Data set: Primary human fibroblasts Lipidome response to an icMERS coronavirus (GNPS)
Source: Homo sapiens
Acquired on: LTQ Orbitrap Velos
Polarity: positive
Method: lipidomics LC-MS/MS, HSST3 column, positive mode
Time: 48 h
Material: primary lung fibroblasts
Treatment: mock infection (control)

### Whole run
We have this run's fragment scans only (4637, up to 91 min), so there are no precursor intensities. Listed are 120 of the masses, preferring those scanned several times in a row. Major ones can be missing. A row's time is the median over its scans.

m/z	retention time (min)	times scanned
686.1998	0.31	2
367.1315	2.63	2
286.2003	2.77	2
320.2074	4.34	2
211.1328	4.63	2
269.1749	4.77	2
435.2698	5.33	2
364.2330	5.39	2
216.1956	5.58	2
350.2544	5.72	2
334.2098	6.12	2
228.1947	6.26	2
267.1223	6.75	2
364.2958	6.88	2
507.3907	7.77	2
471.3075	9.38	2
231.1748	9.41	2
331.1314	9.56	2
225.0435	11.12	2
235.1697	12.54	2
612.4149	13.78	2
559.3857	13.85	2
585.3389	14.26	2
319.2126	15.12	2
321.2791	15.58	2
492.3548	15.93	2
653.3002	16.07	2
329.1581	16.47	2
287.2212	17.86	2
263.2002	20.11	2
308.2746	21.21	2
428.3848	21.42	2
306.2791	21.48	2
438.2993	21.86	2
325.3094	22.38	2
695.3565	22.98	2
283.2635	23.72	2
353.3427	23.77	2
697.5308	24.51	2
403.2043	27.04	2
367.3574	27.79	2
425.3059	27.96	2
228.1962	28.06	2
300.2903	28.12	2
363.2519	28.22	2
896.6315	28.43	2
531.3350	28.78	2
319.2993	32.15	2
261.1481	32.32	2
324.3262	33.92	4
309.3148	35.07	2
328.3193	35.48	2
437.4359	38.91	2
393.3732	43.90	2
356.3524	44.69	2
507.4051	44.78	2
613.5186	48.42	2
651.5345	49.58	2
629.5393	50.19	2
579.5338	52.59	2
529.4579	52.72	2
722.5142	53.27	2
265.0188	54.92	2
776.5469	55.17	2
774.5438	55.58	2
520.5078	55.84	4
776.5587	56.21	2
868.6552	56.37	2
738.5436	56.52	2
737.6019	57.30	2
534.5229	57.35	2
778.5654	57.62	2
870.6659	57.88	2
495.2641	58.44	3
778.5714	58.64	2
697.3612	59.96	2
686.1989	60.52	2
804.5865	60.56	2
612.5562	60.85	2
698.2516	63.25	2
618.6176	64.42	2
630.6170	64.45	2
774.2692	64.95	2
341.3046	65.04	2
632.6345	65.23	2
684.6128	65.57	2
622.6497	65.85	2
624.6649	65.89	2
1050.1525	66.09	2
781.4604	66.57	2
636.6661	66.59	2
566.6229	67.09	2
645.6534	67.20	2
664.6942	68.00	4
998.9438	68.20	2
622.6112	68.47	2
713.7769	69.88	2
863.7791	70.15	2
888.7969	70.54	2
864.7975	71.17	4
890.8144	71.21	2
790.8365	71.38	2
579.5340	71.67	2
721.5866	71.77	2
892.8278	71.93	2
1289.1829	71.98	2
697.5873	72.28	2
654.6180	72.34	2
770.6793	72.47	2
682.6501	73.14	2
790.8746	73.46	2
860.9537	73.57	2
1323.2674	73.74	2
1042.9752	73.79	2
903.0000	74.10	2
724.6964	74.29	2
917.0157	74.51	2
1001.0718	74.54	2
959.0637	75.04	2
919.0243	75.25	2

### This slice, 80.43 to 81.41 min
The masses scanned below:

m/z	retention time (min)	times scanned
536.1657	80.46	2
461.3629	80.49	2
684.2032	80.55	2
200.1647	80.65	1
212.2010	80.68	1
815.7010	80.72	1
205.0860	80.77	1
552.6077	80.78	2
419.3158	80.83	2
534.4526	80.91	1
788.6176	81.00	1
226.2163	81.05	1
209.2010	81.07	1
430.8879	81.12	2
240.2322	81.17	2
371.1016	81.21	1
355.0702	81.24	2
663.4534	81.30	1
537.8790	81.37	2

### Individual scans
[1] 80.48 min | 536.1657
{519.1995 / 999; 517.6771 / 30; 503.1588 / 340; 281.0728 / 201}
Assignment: Reads as siloxane background ion. This scan alone may not settle the call.

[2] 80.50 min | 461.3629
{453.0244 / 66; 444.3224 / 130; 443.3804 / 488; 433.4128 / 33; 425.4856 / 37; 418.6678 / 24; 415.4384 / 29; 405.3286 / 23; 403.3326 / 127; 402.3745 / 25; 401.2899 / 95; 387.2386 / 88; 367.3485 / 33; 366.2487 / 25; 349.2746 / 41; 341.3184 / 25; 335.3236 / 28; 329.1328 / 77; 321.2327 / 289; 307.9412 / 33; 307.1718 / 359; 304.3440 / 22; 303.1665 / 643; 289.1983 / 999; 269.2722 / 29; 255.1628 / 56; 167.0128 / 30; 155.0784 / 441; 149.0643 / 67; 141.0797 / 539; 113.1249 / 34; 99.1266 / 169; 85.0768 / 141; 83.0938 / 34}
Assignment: Best ion formula, uncertain: C29H49O4+. This scan alone may not settle the call. Some main peaks are unassigned, so the spectrum may be mixed.

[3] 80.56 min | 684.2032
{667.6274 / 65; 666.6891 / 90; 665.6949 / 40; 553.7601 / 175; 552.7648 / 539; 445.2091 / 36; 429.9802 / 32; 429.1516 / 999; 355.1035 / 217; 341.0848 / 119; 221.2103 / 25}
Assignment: Reads as siloxane background ion. This scan alone may not settle the call.

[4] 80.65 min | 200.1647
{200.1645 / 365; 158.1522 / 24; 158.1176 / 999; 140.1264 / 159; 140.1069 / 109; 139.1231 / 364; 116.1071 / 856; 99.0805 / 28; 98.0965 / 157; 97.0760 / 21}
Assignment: Ion C11H22NO2+, likely [M+H]+ of C11H21NO2; structure open.
Annotated peaks: 98.0965 C6H12N+ | 116.1071 C6H14NO+ | 140.1069 C8H14NO+ | 158.1176 C8H16NO2+ | 200.1645 precursor

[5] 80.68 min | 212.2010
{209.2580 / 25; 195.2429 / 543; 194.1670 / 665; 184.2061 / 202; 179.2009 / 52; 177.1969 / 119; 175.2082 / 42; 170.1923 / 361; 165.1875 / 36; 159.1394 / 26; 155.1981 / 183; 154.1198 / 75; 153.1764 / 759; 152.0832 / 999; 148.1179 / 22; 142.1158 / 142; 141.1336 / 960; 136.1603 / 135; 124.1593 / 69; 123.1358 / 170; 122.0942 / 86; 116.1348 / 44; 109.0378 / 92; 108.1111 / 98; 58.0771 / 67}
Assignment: Best ion formula, uncertain: C13H26NO+. This scan alone may not settle the call. Some main peaks are unassigned, so the spectrum may be mixed.

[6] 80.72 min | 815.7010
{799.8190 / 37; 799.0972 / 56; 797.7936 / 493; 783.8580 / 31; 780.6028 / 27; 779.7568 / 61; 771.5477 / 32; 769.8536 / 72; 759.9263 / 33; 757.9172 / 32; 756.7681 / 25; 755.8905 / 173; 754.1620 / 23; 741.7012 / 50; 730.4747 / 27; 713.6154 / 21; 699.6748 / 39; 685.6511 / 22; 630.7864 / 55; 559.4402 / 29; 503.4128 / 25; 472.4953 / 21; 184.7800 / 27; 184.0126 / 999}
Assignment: A weak lead: SM 42:1;O2, C47H95N2O6P, [M+H]+. This scan alone may not settle the call.
Annotated peaks: 741.7012 C45H94N2O3P+

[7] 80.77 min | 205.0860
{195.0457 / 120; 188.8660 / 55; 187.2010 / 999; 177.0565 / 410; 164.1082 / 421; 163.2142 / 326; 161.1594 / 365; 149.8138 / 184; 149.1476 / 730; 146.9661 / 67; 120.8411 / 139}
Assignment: Best ion formula, uncertain: C12H13O3+. This scan alone may not settle the call. Some main peaks are unassigned, so the spectrum may be mixed.

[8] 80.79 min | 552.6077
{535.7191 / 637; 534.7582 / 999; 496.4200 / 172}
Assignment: Reads as inorganic or metal-containing ion.

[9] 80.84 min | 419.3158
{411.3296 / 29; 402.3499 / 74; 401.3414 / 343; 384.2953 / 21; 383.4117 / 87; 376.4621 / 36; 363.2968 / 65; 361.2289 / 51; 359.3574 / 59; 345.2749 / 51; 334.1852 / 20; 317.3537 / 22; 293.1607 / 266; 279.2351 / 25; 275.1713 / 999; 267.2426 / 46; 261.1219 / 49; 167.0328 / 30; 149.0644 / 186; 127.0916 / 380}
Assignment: Best ion formula, uncertain: C26H43O4+. This scan alone may not settle the call. Some main peaks are unassigned, so the spectrum may be mixed.

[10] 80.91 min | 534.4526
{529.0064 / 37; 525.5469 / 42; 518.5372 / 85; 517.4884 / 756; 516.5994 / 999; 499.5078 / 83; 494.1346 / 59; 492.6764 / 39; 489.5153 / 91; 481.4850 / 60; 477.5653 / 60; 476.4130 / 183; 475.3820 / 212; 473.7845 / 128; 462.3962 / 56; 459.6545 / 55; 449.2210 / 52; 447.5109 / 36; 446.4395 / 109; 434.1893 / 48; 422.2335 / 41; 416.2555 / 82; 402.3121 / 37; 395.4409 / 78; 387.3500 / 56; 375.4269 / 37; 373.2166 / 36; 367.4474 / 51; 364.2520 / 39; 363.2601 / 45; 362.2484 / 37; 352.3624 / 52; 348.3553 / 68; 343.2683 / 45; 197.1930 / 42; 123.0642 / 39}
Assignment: Best ion formula, uncertain: C33H60NO4+. This scan alone may not settle the call.

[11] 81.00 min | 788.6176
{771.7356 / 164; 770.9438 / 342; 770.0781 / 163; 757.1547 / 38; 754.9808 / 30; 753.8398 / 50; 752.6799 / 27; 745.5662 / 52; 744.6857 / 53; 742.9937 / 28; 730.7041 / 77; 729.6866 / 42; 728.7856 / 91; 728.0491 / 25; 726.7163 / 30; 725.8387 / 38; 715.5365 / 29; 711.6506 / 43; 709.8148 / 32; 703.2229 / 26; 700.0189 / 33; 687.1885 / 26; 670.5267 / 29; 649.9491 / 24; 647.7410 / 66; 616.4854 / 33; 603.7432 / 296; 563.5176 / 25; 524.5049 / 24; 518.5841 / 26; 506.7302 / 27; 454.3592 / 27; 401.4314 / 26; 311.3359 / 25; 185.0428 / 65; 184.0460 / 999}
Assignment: Best ion formula, uncertain: C44H87NO8P+. This scan alone may not settle the call.

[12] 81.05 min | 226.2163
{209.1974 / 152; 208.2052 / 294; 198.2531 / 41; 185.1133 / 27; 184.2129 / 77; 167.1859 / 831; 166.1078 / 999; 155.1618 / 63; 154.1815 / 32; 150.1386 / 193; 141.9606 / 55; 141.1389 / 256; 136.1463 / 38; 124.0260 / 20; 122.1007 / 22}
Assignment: Neutral losses: H2O to 208.2052. No confident formula. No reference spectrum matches.

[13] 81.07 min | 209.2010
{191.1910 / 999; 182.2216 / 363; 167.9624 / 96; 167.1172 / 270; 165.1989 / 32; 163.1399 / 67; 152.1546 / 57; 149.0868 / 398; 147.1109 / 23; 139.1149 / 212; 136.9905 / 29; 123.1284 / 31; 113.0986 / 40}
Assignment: Ion formula C13H25N2+; adduct and structure open. This scan alone may not settle the call. Some main peaks are unassigned, so the spectrum may be mixed.

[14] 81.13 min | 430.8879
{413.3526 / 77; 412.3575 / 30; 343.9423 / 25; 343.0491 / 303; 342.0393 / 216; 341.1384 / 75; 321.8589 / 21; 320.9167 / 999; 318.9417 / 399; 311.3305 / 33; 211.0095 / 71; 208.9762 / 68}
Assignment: Reads as inorganic or metal-containing ion. This scan alone may not settle the call.

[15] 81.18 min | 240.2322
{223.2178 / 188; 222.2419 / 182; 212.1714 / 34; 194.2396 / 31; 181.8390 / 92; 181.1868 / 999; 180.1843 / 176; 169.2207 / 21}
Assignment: Best ion formula, uncertain: C15H30NO+. This scan alone may not settle the call. Some main peaks are unassigned, so the spectrum may be mixed.

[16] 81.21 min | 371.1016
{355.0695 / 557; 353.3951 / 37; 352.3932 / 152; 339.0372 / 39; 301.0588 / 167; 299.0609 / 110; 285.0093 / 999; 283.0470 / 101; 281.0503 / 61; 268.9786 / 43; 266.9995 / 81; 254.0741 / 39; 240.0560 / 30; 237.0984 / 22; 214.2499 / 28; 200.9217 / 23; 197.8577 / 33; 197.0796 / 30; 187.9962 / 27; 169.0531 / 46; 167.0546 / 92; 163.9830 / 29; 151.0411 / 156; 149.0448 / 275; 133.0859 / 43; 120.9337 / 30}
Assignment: Reads as siloxane background ion. This scan alone may not settle the call.

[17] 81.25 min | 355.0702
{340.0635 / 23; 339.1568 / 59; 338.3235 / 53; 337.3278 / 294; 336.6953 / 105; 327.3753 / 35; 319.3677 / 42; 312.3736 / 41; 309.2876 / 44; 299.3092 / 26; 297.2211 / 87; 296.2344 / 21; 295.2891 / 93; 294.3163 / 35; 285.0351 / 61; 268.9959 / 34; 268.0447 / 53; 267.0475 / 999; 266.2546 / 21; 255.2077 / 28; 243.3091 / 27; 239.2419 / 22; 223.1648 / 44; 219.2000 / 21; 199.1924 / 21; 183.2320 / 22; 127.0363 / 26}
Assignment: Reads as siloxane background ion. This scan alone may not settle the call.

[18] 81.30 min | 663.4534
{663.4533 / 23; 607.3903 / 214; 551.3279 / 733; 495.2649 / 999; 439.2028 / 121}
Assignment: Likely Tris(2,4-di-tert-butylphenyl)phosphate, CC(C)(C)c1ccc(OP(=O)(Oc2ccc(C(C)(C)C)cc2C(C)(C)C)Oc2ccc(C(C)(C)C)cc2C(C)(C)C)c(C(C)(C)C)c1 or a close isomer (C42H63O4P, [M+H]+). Likely class: Organic phosphoric acids and derivatives.
Ranked candidates for C42H63O4P [M+H]+: Tris(2,4-di-tert-butylphenyl)phosphate, CC(C)(C)c1ccc(OP(=O)(Oc2ccc(C(C)(C)C)cc2C(C)(C)C)Oc2ccc(C(C)(C)C)cc2C(C)(C)C)c(C(C)(C)C)c1 49% | tris(3,5-ditert-butylphenyl) phosphate, CC(C)(C)c1cc(OP(=O)(Oc2cc(C(C)(C)C)cc(C(C)(C)C)c2)Oc2cc(C(C)(C)C)cc(C(C)(C)C)c2)cc(C(C)(C)C)c1 4% | something else 47%
Annotated peaks: 439.2028 C26H32O4P+ | 495.2649 C30H40O4P+ | 551.3279 C34H48O4P+ | 607.3903 C38H56O4P+ | 663.4533 precursor

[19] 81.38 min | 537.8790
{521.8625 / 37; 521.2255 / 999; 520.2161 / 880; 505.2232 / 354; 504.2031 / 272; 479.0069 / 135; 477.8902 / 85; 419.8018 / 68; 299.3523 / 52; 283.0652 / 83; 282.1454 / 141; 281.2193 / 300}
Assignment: Reads as inorganic or metal-containing ion. This scan alone may not settle the call.

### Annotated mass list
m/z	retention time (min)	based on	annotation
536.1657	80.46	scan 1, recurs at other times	probably a siloxane background ion (perhaps background, or a peak's tail)
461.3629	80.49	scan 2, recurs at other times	tentatively C29H49O4+ (the spectrum may be mixed) (perhaps background, or a peak's tail)
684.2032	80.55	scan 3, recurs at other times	probably a siloxane background ion (perhaps background, or a peak's tail)
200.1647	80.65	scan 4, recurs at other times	probably C11H21NO2 [M+H]+ (perhaps background, or a peak's tail)
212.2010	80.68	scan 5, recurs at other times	tentatively C13H26NO+ (the spectrum may be mixed) (perhaps background, or a peak's tail)
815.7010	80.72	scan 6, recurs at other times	tentatively SM 42:1;O2, C47H95N2O6P [M+H]+ (perhaps background, or a peak's tail)
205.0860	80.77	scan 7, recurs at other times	tentatively C12H13O3+ (the spectrum may be mixed) (perhaps background, or a peak's tail)
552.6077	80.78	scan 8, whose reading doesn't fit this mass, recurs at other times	no label (perhaps background, or a peak's tail)
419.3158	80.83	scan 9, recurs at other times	tentatively C26H43O4+ (the spectrum may be mixed) (perhaps background, or a peak's tail)
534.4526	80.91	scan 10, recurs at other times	tentatively C33H60NO4+ (perhaps background, or a peak's tail)
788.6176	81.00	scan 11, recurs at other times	tentatively C44H87NO8P+ (perhaps background, or a peak's tail)
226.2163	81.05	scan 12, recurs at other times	no label (perhaps background, or a peak's tail)
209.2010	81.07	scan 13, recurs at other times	probably C13H25N2+ (the spectrum may be mixed) (perhaps background, or a peak's tail)
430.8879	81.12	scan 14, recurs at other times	probably an inorganic or metal-containing ion (perhaps background, or a peak's tail)
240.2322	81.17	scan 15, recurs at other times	tentatively C15H30NO+ (the spectrum may be mixed) (perhaps background, or a peak's tail)
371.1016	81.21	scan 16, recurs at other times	probably a siloxane background ion (perhaps background, or a peak's tail)
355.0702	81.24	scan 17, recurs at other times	probably a siloxane background ion (perhaps background, or a peak's tail)
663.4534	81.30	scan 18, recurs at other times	likely Tris(2,4-di-tert-butylphenyl)phosphate or an isomer, C42H63O4P [M+H]+, usually a lab contaminant (perhaps background, or a peak's tail)
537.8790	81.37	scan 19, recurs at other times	probably an inorganic or metal-containing ion (perhaps background, or a peak's tail)